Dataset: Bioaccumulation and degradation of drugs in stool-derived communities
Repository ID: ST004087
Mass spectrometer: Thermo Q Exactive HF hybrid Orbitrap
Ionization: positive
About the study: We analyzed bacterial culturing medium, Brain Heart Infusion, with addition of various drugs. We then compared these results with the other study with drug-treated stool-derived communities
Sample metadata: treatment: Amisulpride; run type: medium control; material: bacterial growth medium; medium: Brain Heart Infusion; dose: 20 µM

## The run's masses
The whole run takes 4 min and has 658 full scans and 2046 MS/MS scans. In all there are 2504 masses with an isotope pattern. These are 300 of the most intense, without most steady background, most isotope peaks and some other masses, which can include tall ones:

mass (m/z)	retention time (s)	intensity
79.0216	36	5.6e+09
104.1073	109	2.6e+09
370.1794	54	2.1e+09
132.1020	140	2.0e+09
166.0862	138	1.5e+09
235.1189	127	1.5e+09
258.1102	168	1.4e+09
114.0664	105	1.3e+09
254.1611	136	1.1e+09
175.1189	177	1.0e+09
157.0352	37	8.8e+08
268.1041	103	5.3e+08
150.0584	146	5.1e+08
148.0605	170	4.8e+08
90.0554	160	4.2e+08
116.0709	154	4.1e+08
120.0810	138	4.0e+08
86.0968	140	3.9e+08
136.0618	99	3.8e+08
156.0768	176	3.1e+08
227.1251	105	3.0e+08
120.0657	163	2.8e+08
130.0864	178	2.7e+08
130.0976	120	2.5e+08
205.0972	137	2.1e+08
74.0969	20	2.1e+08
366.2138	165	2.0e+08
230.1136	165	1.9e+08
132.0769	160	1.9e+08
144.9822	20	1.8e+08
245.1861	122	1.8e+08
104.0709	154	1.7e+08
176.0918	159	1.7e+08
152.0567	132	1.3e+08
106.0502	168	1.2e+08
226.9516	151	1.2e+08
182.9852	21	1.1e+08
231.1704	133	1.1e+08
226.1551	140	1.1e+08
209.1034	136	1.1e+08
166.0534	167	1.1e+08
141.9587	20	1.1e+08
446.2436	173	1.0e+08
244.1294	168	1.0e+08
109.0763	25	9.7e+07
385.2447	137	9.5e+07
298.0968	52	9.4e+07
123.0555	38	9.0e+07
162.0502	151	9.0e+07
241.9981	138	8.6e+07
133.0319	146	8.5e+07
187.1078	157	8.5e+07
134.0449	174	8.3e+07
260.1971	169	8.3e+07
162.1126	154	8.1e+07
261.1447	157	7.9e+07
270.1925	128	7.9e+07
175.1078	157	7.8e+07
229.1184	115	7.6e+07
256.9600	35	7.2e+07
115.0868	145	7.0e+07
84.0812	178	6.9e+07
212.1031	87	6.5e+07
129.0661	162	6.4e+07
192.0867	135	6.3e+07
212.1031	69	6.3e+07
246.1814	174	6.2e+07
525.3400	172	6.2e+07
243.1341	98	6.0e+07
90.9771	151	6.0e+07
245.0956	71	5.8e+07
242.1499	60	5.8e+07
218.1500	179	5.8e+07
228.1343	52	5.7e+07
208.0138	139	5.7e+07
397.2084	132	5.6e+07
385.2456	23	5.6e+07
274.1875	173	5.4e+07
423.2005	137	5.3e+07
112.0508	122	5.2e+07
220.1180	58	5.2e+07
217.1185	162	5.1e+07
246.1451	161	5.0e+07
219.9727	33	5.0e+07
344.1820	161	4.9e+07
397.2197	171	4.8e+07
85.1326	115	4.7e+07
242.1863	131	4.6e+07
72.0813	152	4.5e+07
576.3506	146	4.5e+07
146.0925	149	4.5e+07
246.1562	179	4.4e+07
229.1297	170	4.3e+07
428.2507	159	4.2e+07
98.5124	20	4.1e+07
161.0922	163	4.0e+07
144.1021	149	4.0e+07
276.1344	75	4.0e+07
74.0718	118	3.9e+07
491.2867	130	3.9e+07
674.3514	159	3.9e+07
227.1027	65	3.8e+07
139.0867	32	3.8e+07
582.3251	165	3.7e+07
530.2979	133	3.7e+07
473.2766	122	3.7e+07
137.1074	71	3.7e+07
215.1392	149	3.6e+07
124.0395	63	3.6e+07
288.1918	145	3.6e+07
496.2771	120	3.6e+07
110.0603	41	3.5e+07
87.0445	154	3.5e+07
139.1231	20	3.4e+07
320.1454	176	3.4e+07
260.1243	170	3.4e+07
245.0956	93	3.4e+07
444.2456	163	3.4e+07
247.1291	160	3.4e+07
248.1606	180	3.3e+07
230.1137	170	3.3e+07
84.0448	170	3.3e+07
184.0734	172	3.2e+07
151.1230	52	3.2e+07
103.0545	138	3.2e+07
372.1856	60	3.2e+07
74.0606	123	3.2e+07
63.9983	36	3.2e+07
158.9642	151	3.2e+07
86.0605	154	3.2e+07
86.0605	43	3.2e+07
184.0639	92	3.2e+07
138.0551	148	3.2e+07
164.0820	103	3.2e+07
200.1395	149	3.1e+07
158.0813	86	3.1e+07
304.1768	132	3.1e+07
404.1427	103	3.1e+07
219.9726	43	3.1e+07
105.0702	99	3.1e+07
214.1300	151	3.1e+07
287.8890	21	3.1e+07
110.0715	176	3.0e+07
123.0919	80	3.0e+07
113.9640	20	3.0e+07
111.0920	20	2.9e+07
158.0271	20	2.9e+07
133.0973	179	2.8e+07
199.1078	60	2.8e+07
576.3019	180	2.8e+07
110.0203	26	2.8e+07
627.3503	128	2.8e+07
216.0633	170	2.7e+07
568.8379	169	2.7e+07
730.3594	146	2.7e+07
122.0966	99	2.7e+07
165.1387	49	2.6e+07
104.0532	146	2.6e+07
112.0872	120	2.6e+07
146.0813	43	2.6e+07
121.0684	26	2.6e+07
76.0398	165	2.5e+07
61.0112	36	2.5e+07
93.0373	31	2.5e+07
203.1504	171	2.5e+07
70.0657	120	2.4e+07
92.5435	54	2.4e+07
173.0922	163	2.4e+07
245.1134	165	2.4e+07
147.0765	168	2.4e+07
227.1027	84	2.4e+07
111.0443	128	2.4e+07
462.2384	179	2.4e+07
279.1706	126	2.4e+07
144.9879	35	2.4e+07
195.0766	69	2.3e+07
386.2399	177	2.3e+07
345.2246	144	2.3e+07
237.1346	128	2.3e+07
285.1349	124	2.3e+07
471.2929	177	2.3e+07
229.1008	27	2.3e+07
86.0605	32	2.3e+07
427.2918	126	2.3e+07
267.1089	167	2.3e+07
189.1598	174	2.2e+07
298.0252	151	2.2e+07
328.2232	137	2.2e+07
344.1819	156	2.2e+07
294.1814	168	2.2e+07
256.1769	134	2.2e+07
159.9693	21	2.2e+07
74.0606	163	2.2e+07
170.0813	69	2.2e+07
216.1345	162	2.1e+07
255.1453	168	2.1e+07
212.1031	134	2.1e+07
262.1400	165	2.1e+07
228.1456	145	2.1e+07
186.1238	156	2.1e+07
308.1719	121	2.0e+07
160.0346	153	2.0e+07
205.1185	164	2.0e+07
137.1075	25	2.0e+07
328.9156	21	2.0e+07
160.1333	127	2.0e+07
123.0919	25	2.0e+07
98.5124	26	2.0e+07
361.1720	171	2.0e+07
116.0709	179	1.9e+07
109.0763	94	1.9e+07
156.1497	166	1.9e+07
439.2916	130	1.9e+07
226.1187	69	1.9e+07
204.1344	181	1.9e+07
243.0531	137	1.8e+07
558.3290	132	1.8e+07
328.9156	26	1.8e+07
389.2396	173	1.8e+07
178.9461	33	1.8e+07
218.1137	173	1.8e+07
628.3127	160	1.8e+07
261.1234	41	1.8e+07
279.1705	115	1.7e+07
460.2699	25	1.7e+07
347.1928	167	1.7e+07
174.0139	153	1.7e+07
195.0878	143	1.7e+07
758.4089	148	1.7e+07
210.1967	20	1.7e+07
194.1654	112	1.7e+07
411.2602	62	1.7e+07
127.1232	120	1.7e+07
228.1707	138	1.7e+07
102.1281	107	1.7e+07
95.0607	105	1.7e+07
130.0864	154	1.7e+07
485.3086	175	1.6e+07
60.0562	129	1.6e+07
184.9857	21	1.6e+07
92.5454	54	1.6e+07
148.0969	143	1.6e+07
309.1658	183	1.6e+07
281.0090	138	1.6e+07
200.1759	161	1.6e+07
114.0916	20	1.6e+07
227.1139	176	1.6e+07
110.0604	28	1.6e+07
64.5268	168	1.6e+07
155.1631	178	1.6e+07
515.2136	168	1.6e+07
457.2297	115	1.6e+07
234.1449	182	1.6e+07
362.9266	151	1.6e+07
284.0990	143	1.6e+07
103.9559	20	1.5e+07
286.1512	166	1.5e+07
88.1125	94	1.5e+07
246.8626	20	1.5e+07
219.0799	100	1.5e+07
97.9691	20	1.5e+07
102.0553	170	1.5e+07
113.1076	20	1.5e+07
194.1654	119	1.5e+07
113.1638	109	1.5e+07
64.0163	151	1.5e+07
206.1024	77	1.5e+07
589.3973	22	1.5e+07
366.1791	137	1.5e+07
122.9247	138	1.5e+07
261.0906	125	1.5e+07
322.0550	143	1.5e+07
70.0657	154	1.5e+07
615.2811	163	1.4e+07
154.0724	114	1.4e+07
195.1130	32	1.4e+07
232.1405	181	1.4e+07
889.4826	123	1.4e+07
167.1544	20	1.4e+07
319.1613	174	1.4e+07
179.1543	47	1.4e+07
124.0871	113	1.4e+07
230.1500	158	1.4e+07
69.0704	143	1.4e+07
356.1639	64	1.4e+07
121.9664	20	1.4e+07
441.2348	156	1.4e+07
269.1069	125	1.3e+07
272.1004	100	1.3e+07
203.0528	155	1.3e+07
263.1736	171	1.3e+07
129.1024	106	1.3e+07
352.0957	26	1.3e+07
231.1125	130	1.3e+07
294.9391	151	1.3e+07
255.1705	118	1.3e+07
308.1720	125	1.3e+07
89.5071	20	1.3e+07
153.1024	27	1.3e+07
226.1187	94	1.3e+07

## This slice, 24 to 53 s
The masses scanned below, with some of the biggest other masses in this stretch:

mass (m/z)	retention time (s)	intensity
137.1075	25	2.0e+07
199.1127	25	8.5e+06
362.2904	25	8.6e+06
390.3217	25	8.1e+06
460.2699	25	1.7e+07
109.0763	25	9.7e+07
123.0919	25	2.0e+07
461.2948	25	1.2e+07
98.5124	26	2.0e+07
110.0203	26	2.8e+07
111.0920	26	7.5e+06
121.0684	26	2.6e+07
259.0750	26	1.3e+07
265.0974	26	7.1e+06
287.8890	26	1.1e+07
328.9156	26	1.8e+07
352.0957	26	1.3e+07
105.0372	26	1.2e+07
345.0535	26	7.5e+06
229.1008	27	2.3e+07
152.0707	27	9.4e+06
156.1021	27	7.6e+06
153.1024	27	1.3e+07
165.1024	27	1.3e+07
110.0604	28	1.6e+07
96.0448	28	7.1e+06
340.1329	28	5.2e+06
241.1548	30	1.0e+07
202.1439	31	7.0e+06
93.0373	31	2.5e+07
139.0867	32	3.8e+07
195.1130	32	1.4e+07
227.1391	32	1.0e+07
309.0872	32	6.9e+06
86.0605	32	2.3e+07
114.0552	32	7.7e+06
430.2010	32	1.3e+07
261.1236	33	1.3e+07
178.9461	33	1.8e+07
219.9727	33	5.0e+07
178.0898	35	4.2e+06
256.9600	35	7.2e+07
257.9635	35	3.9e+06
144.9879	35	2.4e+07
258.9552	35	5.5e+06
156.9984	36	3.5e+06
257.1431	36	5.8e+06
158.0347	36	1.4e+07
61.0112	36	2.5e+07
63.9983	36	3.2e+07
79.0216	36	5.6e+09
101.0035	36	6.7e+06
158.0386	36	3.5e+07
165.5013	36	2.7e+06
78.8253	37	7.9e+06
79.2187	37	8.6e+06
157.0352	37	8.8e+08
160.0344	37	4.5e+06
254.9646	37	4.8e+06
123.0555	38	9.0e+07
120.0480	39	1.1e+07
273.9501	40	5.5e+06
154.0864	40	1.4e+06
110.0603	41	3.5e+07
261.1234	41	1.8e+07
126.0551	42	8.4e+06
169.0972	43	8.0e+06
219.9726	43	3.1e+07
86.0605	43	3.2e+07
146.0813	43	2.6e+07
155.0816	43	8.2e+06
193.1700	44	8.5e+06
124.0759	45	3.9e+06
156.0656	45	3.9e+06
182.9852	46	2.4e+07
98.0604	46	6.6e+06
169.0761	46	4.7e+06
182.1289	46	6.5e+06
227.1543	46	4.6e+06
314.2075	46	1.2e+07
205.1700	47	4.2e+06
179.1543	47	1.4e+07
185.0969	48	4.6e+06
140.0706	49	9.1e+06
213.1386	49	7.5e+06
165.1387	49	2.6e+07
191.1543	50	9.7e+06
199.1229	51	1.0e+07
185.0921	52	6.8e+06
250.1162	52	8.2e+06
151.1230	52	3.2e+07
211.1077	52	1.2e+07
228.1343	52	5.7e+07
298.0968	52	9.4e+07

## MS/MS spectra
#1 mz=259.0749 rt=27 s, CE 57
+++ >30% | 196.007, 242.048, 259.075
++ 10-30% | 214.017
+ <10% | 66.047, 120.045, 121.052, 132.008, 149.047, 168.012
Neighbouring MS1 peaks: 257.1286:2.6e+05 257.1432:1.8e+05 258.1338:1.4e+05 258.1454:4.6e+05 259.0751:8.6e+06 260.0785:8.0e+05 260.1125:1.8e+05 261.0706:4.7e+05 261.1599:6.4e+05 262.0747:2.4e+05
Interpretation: [M+H]+ of C10H14N2O4S, probably 4-amino-5-ethylsulfonyl-2-methoxybenzamide, CCS(=O)(=O)c1cc(C(N)=O)c(OC)cc1N. (p = 0.74). Class: Benzene and substituted derivatives.
Candidates for C10H14N2O4S [M+H]+, with the chance of each: 4-amino-5-ethylsulfonyl-2-methoxybenzamide, CCS(=O)(=O)c1cc(C(N)=O)c(OC)cc1N: 0.74; not listed: 0.26
Peak formulas, by exact mass: 120.045 C7H6NO+ (loss of C3H9NO3S); 168.012 C7H6NO2S+ (loss of C3H9NO2); 196.007 C8H6NO3S+; 214.017 C8H8NO4S+ (loss of C2H7N); 242.048 C10H12NO4S+ (loss of NH3); 259.075 C10H15N2O4S+ (precursor)

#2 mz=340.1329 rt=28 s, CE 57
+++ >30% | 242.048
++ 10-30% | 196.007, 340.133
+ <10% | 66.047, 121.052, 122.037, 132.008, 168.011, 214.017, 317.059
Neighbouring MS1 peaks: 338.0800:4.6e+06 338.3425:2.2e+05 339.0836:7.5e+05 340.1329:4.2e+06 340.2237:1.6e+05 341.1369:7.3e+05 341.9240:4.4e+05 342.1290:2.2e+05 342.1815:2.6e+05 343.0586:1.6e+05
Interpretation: Ion formula probably C15H22N3O4S+. (p = 0.76).
Peak formulas, by exact mass: 196.007 C8H6NO3S+ (loss of C7H16N2O); 214.017 C8H8NO4S+ (loss of C7H14N2); 242.048 C10H12NO4S+ (loss of C5H10N2); 340.133 C15H22N3O4S+ (precursor)

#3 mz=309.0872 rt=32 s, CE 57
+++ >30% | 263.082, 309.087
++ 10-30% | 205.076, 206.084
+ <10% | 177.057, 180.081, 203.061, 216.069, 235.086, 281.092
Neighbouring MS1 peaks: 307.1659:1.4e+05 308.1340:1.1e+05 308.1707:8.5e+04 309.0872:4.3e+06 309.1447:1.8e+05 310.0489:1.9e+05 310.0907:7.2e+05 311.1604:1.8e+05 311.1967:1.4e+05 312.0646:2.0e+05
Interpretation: [M+H]+ of C17H12N2O4; best candidate, uncertain: Flazin, O=C(O)c1cc2c([nH]c3ccccc32)c(-c2ccc(CO)o2)n1. (p = 0.52).
Candidates for C17H12N2O4 [M+H]+, with the chance of each: Flazin, O=C(O)c1cc2c([nH]c3ccccc32)c(-c2ccc(CO)o2)n1: 0.52; O=C1c2ncccc2-c2[nH]c(=O)c3cc(CO)c(CO)cc3c21: 0.03; not listed: 0.45
Peak formulas, by exact mass: 177.057 C13H7N+•; 180.081 C13H10N+ (loss of C4H3NO4); 205.076 C14H9N2+ (loss of C3H4O4); 206.084 C14H10N2+•; 235.086 C15H11N2O+ (loss of C2H2O3); 263.082 C16H11N2O2+ (loss of CH2O2); 281.092 C16H13N2O3+ (loss of CO); 309.087 C17H13N2O4+ (precursor)

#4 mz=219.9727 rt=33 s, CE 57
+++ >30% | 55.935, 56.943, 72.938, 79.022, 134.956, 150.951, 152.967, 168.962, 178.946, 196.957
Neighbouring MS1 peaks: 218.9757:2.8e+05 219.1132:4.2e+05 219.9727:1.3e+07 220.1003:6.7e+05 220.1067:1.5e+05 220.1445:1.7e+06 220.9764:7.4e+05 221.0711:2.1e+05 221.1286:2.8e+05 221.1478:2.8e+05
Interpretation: Likely inorganic or metal-containing ion. (p = 0.80)

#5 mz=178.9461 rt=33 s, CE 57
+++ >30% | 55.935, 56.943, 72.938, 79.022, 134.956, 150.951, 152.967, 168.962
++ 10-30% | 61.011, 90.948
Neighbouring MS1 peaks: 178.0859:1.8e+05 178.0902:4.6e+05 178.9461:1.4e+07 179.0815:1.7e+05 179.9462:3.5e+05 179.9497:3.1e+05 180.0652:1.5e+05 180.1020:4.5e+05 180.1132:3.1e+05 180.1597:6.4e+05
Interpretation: Likely inorganic or metal-containing ion. (p = 0.80)

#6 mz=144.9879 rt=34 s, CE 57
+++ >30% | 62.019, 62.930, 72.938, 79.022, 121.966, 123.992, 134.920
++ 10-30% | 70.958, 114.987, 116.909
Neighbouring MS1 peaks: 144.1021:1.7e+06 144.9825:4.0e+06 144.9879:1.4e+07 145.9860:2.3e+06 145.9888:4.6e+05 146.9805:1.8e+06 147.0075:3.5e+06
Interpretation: Likely inorganic or metal-containing ion. (p = 0.80)

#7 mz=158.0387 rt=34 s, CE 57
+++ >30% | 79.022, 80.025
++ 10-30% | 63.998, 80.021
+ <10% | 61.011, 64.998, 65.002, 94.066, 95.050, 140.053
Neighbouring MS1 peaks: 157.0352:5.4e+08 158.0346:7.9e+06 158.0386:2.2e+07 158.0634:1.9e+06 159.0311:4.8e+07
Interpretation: The ion is C4H13O2S2+. The selected precursor is its M+1 isotope peak. (p = 0.96)

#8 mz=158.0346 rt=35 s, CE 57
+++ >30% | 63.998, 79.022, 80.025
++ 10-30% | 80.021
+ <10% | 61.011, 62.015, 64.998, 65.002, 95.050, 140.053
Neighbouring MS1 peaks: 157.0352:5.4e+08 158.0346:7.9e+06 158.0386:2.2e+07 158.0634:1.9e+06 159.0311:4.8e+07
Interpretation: Low-mass fragments fit 95.050 C6H7O+, 80.025 C3H2N3+. The spectrum may be mixed.

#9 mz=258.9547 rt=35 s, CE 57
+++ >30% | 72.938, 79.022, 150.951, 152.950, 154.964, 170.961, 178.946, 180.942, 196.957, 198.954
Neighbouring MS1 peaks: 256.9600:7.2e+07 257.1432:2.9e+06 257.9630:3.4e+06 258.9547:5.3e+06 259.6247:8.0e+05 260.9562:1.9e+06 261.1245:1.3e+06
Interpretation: Likely inorganic or metal-containing ion. (p = 0.80)

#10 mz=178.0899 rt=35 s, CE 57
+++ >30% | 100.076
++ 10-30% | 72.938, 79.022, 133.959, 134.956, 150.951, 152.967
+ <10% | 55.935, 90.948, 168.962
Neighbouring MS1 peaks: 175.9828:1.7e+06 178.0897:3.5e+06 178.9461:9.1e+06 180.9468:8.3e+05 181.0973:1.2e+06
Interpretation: C7H16NO2S+; most likely C7H15NO2S as [M+H]+. No structure assigned. A better scan would help confirm this. (p = 0.89).
Peak formulas, by exact mass: 79.022 C2H7OS+ (loss of C5H9NO); 100.076 C5H10NO+ (loss of C2H6OS)

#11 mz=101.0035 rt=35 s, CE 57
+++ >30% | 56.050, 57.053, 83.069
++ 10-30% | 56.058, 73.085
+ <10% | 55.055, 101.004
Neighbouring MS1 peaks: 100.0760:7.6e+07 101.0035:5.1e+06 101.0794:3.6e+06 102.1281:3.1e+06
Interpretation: Ion formula probably C2H6NaOS+. Another ion of the same compound would help confirm this.

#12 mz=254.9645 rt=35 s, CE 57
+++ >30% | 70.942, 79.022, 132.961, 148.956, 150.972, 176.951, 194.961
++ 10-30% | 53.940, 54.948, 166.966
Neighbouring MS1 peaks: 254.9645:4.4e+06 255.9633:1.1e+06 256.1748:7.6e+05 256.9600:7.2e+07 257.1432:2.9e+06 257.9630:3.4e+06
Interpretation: Likely inorganic or metal-containing ion. (p = 0.80)

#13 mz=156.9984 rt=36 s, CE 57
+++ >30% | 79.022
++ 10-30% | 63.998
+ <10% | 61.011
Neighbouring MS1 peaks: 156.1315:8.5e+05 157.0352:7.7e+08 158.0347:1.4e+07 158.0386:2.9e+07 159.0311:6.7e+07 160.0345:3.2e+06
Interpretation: Ranked ion formulas (unconfirmed): C3H9O3S2+, score 0.40. The spectrum may be mixed.

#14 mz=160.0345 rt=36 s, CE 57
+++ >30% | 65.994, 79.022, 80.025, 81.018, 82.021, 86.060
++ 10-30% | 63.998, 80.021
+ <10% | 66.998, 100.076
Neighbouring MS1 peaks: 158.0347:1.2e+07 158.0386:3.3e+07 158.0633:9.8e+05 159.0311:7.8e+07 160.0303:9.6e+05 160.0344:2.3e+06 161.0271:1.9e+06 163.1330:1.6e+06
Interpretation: No confident match or formula.

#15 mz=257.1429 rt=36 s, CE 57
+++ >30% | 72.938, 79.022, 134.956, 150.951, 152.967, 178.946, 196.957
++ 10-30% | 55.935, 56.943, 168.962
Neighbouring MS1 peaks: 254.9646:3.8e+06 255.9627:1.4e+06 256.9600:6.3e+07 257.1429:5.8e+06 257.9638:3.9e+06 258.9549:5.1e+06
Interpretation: Likely inorganic or metal-containing ion. (p = 0.80) The spectrum may be mixed.

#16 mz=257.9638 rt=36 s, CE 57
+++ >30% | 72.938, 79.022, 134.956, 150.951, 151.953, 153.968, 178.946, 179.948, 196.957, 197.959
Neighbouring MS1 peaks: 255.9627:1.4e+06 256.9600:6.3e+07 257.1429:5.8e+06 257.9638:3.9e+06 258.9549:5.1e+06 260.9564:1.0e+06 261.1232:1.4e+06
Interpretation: Likely inorganic or metal-containing ion. (p = 0.80)

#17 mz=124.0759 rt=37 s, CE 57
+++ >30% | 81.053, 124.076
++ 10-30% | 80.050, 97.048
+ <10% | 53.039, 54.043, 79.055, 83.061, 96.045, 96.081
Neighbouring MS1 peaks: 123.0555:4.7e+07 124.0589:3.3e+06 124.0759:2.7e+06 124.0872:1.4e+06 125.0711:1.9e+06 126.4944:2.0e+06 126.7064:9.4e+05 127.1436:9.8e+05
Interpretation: C7H10NO+; most likely C7H9NO as [M+H]+. No structure assigned. The spectrum may be mixed.

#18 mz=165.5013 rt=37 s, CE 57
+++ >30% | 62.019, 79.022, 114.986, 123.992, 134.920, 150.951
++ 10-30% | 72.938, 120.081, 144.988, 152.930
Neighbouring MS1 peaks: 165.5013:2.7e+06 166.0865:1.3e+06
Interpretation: Unassigned.

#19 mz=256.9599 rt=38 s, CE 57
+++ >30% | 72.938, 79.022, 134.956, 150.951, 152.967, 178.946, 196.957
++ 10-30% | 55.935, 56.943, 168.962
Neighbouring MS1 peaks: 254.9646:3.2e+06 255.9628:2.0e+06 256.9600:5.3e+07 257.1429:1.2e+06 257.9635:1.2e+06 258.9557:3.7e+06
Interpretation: Likely inorganic or metal-containing ion. (p = 0.80)

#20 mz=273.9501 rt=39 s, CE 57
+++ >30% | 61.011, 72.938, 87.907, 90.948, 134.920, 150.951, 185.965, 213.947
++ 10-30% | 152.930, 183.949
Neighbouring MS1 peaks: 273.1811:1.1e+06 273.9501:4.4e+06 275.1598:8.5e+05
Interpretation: Likely inorganic or metal-containing ion. (p = 0.80)

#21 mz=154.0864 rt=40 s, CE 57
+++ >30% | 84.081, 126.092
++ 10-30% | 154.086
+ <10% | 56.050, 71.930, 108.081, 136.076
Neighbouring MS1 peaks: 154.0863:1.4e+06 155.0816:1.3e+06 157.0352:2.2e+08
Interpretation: C8H12NO2+; most likely C8H11NO2 as [M+H]+. No structure assigned. (p = 0.73).
Peak formulas, by exact mass: 56.050 C3H6N+ (loss of C5H6O2); 84.081 C5H10N+ (loss of C3H2O2); 108.081 C7H10N+ (loss of CH2O2); 126.092 C7H12NO+ (loss of CO); 136.076 C8H10NO+ (loss of H2O); 154.086 C8H12NO2+ (precursor)

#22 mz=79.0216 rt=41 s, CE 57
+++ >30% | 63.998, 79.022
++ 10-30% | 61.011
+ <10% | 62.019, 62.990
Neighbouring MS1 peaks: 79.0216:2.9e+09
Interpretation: [M+H]+ of C2H6OS: Dimethyl sulfoxide, C[S+](C)[O-]. (p = 0.90).
Candidates for C2H6OS [M+H]+, with the chance of each: Dimethyl sulfoxide, C[S+](C)[O-]: 0.90; not listed: 0.10
Peak formulas, by exact mass: 61.011 C2H5S+ (loss of H2O); 79.022 C2H7OS+ (precursor)

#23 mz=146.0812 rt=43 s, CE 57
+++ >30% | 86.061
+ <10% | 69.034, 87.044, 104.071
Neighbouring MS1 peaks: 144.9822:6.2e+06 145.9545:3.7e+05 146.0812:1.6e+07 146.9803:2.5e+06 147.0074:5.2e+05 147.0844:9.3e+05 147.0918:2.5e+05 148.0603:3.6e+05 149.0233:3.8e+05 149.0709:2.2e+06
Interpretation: [M+H]+ of C6H11NO3, probably 4-acetamidobutanoate, CC(=O)NCCCC(=O)O. (p = 0.76).
Candidates for C6H11NO3 [M+H]+, with the chance of each: 4-acetamidobutanoate, CC(=O)NCCCC(=O)O: 0.76; not listed: 0.24
Peak formulas, by exact mass: 86.061 C4H8NO+ (loss of C2H4O2); 87.044 C4H7O2+ (loss of C2H5NO)

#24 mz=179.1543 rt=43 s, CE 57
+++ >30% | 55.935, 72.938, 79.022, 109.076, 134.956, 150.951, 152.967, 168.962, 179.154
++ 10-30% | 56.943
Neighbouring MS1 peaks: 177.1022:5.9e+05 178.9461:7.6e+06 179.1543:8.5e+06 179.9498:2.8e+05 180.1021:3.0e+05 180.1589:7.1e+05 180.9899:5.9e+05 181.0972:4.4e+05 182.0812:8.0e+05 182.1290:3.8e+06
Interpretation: Ion formula probably C11H19N2+. Some main peaks are unassigned, so the spectrum may be mixed.

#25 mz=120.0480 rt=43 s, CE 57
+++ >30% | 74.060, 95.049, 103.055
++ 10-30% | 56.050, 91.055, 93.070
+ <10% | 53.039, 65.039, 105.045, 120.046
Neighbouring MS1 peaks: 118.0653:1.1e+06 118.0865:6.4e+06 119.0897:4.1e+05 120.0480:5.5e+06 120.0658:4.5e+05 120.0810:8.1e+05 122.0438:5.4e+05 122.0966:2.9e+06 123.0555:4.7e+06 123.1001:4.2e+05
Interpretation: The ion is C4H10NOS+. Another ion of the same compound would help confirm this.

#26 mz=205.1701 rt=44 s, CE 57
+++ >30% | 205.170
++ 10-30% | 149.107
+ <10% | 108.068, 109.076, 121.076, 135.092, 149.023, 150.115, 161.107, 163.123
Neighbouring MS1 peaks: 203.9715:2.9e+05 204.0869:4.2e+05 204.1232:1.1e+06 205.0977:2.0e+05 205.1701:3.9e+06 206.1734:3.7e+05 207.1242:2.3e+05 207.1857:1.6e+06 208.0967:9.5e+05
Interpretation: C13H21N2+; most likely C13H20N2 as [M+H]+. No structure assigned. (p = 0.85).
Peak formulas, by exact mass: 109.076 C6H9N2+ (loss of C7H12); 121.076 C7H9N2+ (loss of C6H12); 135.092 C8H11N2+ (loss of C5H10); 149.107 C9H13N2+ (loss of C4H8); 150.115 C9H14N2+•; 161.107 C10H13N2+ (loss of C3H8); 163.123 C10H15N2+ (loss of C3H6); 205.170 C13H21N2+ (precursor)

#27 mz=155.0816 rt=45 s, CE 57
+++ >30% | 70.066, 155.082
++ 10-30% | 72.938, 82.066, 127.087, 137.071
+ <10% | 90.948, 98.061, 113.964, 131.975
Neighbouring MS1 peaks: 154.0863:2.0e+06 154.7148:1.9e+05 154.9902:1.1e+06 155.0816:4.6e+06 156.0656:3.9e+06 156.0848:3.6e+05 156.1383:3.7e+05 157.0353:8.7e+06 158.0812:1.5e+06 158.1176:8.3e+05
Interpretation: [M+H]+ of C7H10N2O2; probably Cyclo-prolylglycine, O=C1NCC(=O)N2CCCC12 or a near isomer. (p = 0.79).
Peak formulas, by exact mass: 70.066 C4H8N+ (loss of C3H3NO2); 82.066 C5H8N+ (loss of C2H3NO2); 98.061 C5H8NO+ (loss of C2H3NO); 127.087 C6H11N2O+ (loss of CO); 137.071 C7H9N2O+ (loss of H2O); 155.082 C7H11N2O2+ (precursor)

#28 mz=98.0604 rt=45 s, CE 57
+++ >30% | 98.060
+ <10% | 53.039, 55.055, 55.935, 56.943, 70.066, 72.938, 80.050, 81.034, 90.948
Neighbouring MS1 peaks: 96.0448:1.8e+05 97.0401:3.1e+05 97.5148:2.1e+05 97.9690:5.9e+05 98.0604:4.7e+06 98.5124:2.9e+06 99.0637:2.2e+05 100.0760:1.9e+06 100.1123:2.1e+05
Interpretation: The ion is C5H8NO+. Possibly formed in the source.

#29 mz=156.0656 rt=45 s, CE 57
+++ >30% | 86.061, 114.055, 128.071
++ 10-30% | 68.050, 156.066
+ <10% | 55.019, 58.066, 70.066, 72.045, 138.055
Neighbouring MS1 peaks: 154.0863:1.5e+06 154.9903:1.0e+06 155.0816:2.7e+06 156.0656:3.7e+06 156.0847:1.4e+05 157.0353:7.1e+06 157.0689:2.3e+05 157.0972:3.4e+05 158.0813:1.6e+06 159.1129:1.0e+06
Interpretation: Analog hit: Oxaceprol | CC(=O)N1CC(O)CC1C(=O)O | [M+H]+ | delta -18.0106 | -H2O. Ion formula C7H10NO3+. Reads as water lost: an anhydro form, or an in-source dehydration ion of the same compound. The scaffold is a hypothesis.
Peak formulas, by exact mass: 58.066 C3H8N+ (loss of C4H2O3); 68.050 C4H6N+ (loss of C3H4O3); 86.061 C4H8NO+ (loss of C3H2O2); 114.055 C5H8NO2+ (loss of C2H2O); 128.071 C6H10NO2+ (loss of CO); 138.055 C7H8NO2+ (loss of H2O); 156.066 C7H10NO3+ (precursor)

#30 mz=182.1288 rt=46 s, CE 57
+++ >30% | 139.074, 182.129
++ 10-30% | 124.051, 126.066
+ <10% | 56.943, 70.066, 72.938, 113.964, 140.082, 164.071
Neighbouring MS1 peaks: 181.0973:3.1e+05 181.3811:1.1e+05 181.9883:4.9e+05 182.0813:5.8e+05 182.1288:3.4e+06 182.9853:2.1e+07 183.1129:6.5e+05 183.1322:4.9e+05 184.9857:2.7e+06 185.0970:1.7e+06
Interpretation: C9H16N3O+; most likely C9H15N3O as [M+H]+. No structure assigned. (p = 0.86).
Peak formulas, by exact mass: 70.066 C4H8N+ (loss of C5H8N2O); 124.051 C5H6N3O+ (loss of C4H10); 126.066 C5H8N3O+ (loss of C4H8); 139.074 C6H9N3O+•; 140.082 C6H10N3O+ (loss of C3H6); 182.129 C9H16N3O+ (precursor)

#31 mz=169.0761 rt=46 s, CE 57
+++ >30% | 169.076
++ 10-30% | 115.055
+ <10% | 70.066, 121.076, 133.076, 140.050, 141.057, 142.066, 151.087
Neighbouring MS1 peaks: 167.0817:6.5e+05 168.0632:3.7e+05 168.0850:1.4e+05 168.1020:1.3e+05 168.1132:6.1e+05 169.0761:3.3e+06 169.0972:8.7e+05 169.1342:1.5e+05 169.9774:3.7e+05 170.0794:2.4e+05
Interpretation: Tentatively Norharman, c1ccc2c(c1)[nH]c1cnccc12 or a related isomer (C11H8N2, [M+H]+). (p = 0.54). Class: Indoles and derivatives.
Candidates for C11H8N2 [M+H]+, with the chance of each: Norharman, c1ccc2c(c1)[nH]c1cnccc12: 0.38; 5-Carboline, c1ccc2c(c1)[nH]c1ccncc12: 0.04; not listed: 0.58
Peak formulas, by exact mass: 115.055 C9H7+ (loss of C2H2N2); 142.066 C10H8N+ (loss of HCN); 169.076 C11H9N2+ (precursor)

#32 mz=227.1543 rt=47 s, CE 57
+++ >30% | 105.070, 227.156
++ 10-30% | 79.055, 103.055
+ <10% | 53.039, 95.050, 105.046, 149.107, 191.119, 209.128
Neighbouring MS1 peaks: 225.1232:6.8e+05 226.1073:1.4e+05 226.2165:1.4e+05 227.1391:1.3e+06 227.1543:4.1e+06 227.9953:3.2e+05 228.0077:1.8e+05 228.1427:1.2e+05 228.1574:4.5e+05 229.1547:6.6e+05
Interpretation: The ion is C15H19N2+. (p = 0.98).
Peak formulas, by exact mass: 79.055 C6H7+ (loss of C9H12N2); 103.055 C8H7+ (loss of C7H12N2); 105.070 C8H9+ (loss of C7H10N2); 227.156 C15H19N2+ (precursor)

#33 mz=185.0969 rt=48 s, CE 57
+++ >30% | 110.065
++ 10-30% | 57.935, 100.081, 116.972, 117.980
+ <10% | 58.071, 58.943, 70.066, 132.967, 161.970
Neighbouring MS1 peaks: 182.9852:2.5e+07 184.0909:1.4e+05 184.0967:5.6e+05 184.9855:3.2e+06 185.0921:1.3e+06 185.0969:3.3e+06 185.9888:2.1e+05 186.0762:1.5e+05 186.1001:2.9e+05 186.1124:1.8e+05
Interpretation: Precursor loses C2H5NO2 to 110.065. The spectrum may be mixed.

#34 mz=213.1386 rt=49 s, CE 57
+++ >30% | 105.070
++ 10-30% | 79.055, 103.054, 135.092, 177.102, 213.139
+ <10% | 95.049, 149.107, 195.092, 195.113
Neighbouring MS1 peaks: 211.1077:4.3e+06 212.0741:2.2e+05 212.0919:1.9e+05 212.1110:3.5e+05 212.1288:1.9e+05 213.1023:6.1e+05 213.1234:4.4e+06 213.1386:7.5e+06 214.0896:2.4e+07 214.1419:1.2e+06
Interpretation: The ion is C14H17N2+. (p = 1.00).
Candidates for C14H17N2 [M]+, with the chance of each: 3-methyl-1-[(3-methylphenyl)methyl]pyridin-1-ium-2-amine, Cc1cccc(C[n+]2cccc(C)c2N)c1: 0.25; 4-methyl-1-[(3-methylphenyl)methyl]pyridin-1-ium-2-amine, Cc1cccc(C[n+]2ccc(C)cc2N)c1: 0.23; 5-methyl-1-[(3-methylphenyl)methyl]pyridin-1-ium-2-amine, Cc1cccc(C[n+]2cc(C)ccc2N)c1: 0.18; not listed: 0.34
Peak formulas, by exact mass: 79.055 C6H7+ (loss of C8H10N2); 103.054 C8H7+ (loss of C6H10N2); 105.070 C8H9+ (loss of C6H8N2); 135.092 C8H11N2+ (loss of C6H6); 149.107 C9H13N2+ (loss of C5H4); 213.139 C14H17N2+ (precursor)

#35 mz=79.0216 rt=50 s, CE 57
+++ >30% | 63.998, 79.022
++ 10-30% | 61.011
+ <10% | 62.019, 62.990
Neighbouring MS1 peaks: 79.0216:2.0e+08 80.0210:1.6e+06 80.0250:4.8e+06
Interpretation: [M+H]+ of C2H6OS: Dimethyl sulfoxide, C[S+](C)[O-]. (p = 0.90).
Candidates for C2H6OS [M+H]+, with the chance of each: Dimethyl sulfoxide, C[S+](C)[O-]: 0.90; not listed: 0.10
Peak formulas, by exact mass: 61.011 C2H5S+ (loss of H2O); 79.022 C2H7OS+ (precursor)

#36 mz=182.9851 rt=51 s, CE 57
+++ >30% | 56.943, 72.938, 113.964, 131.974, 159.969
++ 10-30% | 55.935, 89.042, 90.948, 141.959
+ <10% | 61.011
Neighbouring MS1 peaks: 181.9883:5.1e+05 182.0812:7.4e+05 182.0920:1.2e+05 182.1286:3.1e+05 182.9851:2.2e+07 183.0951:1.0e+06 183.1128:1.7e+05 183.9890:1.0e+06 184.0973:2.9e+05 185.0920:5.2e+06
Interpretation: Likely inorganic or metal-containing ion. (p = 0.80)

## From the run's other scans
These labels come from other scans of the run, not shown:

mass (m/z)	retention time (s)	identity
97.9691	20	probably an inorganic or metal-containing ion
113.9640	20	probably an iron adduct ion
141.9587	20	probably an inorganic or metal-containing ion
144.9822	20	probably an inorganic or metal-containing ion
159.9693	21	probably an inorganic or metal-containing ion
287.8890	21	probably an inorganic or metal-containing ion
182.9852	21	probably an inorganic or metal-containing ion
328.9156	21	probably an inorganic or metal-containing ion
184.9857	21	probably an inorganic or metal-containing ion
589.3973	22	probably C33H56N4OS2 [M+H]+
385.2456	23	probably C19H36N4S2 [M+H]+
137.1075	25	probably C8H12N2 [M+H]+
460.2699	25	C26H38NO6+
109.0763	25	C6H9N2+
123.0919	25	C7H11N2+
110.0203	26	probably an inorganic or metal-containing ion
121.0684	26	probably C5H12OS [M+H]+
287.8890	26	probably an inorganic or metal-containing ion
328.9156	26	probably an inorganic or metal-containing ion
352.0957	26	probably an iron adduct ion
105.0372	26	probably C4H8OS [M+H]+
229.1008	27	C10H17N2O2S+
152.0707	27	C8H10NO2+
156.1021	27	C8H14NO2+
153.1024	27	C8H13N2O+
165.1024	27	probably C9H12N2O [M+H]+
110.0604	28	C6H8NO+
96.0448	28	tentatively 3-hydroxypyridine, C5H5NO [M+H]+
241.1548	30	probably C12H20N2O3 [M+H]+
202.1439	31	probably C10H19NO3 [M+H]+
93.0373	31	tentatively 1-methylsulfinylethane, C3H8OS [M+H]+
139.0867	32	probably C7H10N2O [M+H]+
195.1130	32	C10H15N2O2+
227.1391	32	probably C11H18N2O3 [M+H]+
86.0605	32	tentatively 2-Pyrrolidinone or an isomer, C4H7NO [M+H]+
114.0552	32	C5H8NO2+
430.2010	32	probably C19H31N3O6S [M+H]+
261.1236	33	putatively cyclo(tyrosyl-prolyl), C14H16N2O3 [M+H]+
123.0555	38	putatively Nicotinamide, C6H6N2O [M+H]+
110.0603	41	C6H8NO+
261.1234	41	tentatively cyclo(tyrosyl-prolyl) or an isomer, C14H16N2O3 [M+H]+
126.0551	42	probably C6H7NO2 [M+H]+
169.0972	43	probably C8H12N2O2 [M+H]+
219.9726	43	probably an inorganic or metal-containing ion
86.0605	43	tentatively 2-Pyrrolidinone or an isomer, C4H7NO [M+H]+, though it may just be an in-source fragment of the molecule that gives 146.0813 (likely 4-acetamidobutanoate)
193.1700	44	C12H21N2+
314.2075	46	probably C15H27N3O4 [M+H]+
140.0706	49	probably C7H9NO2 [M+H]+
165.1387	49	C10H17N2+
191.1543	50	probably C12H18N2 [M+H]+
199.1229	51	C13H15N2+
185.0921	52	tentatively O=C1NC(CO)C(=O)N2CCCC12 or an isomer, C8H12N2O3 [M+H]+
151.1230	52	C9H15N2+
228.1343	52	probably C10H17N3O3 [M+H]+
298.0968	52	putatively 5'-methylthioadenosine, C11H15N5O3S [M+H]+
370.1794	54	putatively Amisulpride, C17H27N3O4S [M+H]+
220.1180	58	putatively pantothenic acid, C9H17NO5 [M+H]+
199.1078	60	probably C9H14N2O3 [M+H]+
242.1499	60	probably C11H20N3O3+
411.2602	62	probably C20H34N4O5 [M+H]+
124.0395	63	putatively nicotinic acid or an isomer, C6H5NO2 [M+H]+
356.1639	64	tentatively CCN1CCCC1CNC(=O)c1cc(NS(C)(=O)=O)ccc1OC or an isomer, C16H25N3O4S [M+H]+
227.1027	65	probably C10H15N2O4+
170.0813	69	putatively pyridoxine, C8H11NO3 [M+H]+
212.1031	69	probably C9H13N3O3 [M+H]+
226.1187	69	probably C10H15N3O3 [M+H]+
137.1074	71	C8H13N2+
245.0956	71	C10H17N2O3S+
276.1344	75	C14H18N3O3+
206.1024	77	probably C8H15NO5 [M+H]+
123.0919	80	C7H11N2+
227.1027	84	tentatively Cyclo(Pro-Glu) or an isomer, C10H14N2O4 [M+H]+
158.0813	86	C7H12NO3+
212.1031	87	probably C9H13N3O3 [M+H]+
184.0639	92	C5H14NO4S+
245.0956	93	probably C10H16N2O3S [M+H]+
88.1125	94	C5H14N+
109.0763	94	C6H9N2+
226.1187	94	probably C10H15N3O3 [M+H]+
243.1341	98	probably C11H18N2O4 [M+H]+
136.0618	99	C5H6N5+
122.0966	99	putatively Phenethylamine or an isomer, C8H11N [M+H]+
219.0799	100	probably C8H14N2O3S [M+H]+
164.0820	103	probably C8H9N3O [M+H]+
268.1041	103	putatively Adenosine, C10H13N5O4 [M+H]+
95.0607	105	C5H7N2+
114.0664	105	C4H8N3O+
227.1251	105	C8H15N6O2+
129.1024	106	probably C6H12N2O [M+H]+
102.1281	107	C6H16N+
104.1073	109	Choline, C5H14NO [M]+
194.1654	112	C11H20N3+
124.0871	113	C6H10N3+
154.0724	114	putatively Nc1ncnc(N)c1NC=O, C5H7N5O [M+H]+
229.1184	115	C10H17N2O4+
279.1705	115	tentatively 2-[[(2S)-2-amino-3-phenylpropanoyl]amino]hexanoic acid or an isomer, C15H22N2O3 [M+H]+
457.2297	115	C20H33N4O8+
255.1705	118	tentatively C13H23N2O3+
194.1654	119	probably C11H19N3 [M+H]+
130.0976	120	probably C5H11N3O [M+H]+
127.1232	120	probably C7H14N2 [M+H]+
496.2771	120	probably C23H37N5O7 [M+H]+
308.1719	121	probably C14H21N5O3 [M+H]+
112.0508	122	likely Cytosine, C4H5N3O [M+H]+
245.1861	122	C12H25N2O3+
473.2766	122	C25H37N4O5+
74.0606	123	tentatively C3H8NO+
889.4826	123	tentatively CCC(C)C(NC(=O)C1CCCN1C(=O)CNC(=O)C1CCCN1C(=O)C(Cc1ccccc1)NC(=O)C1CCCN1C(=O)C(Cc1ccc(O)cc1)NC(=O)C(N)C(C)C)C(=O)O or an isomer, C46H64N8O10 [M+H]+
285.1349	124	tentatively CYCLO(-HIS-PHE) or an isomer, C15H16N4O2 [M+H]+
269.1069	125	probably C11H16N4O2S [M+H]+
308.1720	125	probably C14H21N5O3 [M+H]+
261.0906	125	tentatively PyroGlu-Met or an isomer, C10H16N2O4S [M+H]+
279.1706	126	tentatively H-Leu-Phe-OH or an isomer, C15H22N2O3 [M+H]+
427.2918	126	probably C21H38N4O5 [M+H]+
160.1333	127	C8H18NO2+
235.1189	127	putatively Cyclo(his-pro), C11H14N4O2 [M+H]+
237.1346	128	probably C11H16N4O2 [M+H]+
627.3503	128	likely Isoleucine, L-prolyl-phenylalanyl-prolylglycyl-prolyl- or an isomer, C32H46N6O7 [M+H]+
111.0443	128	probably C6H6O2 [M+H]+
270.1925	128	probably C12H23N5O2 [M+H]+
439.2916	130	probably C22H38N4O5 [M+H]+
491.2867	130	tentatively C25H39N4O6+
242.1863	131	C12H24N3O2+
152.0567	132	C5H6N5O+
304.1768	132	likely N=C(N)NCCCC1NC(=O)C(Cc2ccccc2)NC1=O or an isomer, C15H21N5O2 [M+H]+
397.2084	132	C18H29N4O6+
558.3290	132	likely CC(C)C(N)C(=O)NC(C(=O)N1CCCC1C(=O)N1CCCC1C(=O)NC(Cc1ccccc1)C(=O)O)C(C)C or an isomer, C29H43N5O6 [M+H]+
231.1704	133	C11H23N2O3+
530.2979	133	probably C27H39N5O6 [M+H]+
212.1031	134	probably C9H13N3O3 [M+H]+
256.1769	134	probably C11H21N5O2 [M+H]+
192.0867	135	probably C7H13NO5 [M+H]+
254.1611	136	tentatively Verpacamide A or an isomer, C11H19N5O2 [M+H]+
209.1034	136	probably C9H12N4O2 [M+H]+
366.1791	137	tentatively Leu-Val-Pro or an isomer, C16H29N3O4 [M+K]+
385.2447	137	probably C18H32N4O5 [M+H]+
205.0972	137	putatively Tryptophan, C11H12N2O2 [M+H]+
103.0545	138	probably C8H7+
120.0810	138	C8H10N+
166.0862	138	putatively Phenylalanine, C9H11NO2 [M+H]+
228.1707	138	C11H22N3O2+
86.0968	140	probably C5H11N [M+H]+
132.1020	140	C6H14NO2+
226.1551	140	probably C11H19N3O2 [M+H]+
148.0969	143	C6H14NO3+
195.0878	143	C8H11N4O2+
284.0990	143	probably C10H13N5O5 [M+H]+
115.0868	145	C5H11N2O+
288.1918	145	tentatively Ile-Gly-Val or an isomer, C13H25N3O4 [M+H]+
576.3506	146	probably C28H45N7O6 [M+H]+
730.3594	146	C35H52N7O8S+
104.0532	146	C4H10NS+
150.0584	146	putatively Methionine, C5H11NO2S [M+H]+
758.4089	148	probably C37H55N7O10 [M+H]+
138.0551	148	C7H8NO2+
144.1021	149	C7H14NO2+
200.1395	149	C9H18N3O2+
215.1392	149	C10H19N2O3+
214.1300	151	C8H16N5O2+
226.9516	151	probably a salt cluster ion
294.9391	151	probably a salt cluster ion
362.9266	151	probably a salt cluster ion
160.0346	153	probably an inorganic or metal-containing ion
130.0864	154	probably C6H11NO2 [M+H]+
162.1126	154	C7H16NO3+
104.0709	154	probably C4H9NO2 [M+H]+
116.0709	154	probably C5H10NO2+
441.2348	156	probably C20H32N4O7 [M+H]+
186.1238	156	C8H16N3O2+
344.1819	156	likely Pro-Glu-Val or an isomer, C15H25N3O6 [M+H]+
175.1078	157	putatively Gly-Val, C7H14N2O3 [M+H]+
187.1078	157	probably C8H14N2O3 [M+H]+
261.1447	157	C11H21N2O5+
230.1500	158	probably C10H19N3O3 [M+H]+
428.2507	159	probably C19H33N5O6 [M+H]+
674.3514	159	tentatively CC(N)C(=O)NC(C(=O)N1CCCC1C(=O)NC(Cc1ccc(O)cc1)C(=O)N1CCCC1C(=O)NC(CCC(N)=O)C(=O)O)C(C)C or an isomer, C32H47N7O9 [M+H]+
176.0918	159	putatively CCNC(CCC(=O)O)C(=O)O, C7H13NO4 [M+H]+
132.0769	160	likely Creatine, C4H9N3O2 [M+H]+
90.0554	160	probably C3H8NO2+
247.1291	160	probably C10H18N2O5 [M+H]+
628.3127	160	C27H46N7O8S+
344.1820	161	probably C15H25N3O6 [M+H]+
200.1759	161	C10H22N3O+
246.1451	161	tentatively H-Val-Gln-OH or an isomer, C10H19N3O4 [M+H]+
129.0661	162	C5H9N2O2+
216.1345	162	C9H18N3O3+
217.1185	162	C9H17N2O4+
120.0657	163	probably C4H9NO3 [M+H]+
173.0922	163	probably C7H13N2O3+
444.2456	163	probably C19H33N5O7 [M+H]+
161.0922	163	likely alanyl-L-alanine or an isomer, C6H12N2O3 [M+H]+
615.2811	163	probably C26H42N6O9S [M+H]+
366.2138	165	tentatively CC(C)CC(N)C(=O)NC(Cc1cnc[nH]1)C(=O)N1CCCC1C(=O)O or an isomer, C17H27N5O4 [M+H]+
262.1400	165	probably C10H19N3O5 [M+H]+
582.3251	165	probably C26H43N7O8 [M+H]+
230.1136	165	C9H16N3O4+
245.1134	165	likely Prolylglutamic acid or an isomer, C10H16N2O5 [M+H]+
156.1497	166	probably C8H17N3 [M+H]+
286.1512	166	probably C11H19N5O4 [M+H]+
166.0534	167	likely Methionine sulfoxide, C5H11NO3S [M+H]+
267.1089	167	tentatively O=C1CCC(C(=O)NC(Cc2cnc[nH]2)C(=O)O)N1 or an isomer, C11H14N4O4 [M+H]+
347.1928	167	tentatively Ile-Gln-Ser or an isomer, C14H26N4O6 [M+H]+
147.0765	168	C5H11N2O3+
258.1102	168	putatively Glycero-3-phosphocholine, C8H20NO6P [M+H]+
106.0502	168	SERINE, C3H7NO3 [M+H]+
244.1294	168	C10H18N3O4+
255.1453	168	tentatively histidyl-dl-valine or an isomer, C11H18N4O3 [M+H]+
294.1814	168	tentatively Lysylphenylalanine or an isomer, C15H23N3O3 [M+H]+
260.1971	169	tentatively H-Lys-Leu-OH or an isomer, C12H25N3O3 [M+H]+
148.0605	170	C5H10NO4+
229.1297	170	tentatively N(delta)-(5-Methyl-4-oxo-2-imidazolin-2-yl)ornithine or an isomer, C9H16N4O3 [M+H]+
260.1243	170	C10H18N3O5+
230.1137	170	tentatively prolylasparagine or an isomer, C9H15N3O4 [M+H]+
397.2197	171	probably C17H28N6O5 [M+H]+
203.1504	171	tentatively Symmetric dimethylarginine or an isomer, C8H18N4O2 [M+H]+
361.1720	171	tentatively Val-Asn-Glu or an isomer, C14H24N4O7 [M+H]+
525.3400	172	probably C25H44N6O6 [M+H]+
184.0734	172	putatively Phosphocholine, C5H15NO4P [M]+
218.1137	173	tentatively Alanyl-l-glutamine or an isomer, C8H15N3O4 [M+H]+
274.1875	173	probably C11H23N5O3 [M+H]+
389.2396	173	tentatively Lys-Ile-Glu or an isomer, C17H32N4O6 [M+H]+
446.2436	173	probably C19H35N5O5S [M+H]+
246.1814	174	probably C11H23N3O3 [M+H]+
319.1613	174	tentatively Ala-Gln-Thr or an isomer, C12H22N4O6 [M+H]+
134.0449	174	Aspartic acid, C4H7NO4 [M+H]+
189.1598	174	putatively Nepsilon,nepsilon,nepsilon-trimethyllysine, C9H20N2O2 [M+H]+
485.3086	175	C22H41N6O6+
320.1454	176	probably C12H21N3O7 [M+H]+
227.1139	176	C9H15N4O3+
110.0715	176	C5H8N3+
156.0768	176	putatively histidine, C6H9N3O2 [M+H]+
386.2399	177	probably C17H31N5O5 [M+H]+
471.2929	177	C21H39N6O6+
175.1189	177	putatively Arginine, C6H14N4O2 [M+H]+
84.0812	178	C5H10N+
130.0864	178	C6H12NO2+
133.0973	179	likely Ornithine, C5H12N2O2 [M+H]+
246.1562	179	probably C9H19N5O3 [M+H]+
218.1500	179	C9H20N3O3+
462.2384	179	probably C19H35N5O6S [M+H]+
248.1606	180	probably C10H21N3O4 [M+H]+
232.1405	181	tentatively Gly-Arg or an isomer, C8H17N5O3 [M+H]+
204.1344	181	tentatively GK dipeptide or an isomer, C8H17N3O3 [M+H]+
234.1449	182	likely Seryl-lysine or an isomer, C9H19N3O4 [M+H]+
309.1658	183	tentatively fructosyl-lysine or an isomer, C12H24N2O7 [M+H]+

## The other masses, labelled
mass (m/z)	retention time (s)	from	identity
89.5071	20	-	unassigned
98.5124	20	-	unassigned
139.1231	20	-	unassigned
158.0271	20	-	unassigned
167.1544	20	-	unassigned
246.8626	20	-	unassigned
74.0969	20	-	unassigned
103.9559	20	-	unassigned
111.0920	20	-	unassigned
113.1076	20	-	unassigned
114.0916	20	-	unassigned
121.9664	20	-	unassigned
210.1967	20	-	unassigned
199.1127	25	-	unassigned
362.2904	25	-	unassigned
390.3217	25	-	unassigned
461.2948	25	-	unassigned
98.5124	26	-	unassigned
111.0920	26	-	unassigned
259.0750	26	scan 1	likely 4-amino-5-ethylsulfonyl-2-methoxybenzamide, C10H14N2O4S [M+H]+
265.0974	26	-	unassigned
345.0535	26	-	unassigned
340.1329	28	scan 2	tentatively C15H22N3O4S+
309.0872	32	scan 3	tentatively Flazin, C17H12N2O4 [M+H]+
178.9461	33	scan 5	probably an inorganic or metal-containing ion
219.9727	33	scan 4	probably an inorganic or metal-containing ion
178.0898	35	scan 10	probably C7H15NO2S [M+H]+
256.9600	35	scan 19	probably an inorganic or metal-containing ion
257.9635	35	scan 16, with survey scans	probably an isotope peak of 256.9600
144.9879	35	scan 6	probably an inorganic or metal-containing ion
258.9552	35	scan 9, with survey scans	probably an isotope peak of 256.9600
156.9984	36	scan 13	unassigned
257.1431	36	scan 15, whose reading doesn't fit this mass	unassigned
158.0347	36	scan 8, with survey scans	probably an isotope peak of 157.0352
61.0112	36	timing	probably [M+H-H2O]+ of the molecule that gives 79.0216 (Dimethyl sulfoxide), usually a lab contaminant
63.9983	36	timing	probably an in-source fragment of the molecule that gives 79.0216 (Dimethyl sulfoxide), usually a lab contaminant
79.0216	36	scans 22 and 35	Dimethyl sulfoxide, C2H6OS [M+H]+, usually a lab contaminant
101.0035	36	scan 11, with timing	probably [M+Na]+ of the molecule that gives 79.0216 (Dimethyl sulfoxide), usually a lab contaminant
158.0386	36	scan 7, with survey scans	probably an isotope peak of 157.0352
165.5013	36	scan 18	unassigned
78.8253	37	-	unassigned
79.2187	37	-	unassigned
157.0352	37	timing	probably [2M+H]+ of the molecule that gives 79.0216 (Dimethyl sulfoxide), usually a lab contaminant
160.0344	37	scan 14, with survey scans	probably an isotope peak of 157.0352
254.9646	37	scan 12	probably an inorganic or metal-containing ion
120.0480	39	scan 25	probably C4H10NOS+
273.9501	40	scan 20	probably an inorganic or metal-containing ion
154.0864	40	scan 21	probably C8H11NO2 [M+H]+
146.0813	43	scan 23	likely 4-acetamidobutanoate, C6H11NO3 [M+H]+
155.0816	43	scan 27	likely Cyclo-prolylglycine or an isomer, C7H10N2O2 [M+H]+
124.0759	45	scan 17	probably C7H9NO [M+H]+ (the spectrum may be mixed)
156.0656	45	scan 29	C7H10NO3+
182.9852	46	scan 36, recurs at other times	probably an inorganic or metal-containing ion (perhaps background, or a peak's tail)
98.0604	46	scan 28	probably C5H8NO+
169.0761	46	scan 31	tentatively Norharman or an isomer, C11H8N2 [M+H]+
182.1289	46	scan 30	probably C9H15N3O [M+H]+
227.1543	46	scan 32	C15H19N2+
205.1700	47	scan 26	probably C13H20N2 [M+H]+
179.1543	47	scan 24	tentatively C11H19N2+ (the spectrum may be mixed)
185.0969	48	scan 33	unassigned
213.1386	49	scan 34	C14H17N2+
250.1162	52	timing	probably [M+Na]+ of the molecule that gives 228.1343 (C10H17N3O3)
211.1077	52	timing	probably [M+H-NH3]+ of the molecule that gives 228.1343 (C10H17N3O3)
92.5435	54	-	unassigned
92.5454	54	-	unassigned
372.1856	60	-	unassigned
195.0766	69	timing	probably [M+H-NH3]+ of the molecule that gives 212.1031 (C9H13N3O3)
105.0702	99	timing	probably [M+H-NH3]+ of the molecule that gives 122.0966 (putatively Phenethylamine or an isomer)
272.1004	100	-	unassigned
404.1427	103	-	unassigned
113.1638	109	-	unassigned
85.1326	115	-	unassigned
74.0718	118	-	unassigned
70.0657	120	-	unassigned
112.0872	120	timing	probably [M+H-H2O]+ of the molecule that gives 130.0976 (C5H11N3O)
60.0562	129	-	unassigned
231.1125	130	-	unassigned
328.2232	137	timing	probably [M+H]+ of the molecule that gives 366.1791 (tentatively Leu-Val-Pro or an isomer)
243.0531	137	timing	probably [M+K]+ of the molecule that gives 205.0972 (putatively Tryptophan)
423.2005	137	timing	probably [M+K]+ of the molecule that gives 385.2447 (C18H32N4O5)
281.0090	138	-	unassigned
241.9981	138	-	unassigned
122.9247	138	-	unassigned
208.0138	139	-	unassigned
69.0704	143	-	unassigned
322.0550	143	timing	probably [M+K]+ of the molecule that gives 284.0990 (C10H13N5O5)
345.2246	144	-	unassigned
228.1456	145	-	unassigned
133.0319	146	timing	probably [M+H-NH3]+ of the molecule that gives 150.0584 (putatively Methionine)
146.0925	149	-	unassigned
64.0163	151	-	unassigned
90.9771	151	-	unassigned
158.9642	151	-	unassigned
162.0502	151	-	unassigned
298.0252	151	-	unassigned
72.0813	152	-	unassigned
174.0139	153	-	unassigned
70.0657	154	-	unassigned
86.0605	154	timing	probably [M+H-H2O]+ of the molecule that gives 104.0709 (C4H9NO2)
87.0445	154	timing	probably [M+H-NH3]+ of the molecule that gives 104.0709 (C4H9NO2)
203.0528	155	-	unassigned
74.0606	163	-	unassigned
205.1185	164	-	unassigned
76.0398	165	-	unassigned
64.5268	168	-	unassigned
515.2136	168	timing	probably [2M+H]+ of the molecule that gives 258.1102 (putatively Glycero-3-phosphocholine)
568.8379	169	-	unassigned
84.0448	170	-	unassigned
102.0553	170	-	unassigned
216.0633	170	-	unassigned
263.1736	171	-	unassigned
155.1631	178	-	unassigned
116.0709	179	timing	probably [M+H-NH3]+ of the molecule that gives 133.0973 (likely Ornithine)
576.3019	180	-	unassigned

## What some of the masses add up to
- At 36 s, 5 masses probably come from one molecule, Dimethyl sulfoxide (C2H6OS), usually a lab contaminant: 79.0216 [M+H]+, 101.0035 [M+Na]+, 61.0112 [M+H-H2O]+, 157.0352 [2M+H]+ and 63.9983 fragment.
- At 52 s, 3 masses probably come from one molecule, C10H17N3O3: 228.1343 [M+H]+, 250.1162 [M+Na]+ and 211.1077 [M+H-NH3]+.
- At 69 s, 2 masses probably come from one molecule, C9H13N3O3: 212.1031 [M+H]+ and 195.0766 [M+H-NH3]+.
- At 99 s, 2 masses probably come from one molecule, putatively Phenethylamine or an isomer (C8H11N): 122.0966 [M+H]+ and 105.0702 [M+H-NH3]+.
- At 120 s, 2 masses probably come from one molecule, C5H11N3O: 130.0976 [M+H]+ and 112.0872 [M+H-H2O]+.
- At 137 s, 2 masses probably come from one molecule, tentatively Leu-Val-Pro or an isomer (C16H29N3O4): 366.1791 [M+K]+ and 328.2232 [M+H]+.
- At 137 s, 2 masses probably come from one molecule, C18H32N4O5: 385.2447 [M+H]+ and 423.2005 [M+K]+.
- At 137 s, 2 masses probably come from one molecule, putatively Tryptophan (C11H12N2O2): 205.0972 [M+H]+ and 243.0531 [M+K]+.
- At 143 s, 2 masses probably come from one molecule, C10H13N5O5: 284.0990 [M+H]+ and 322.0550 [M+K]+.
- At 146 s, 2 masses probably come from one molecule, putatively Methionine (C5H11NO2S): 150.0584 [M+H]+ and 133.0319 [M+H-NH3]+.
- At 154 s, 3 masses probably come from one molecule, C4H9NO2: 104.0709 [M+H]+, 86.0605 [M+H-H2O]+ and 87.0445 [M+H-NH3]+.
- At 168 s, 2 masses probably come from one molecule, putatively Glycero-3-phosphocholine (C8H20NO6P): 258.1102 [M+H]+ and 515.2136 [2M+H]+.
- At 179 s, 2 masses probably come from one molecule, likely Ornithine (C5H12N2O2): 133.0973 [M+H]+ and 116.0709 [M+H-NH3]+.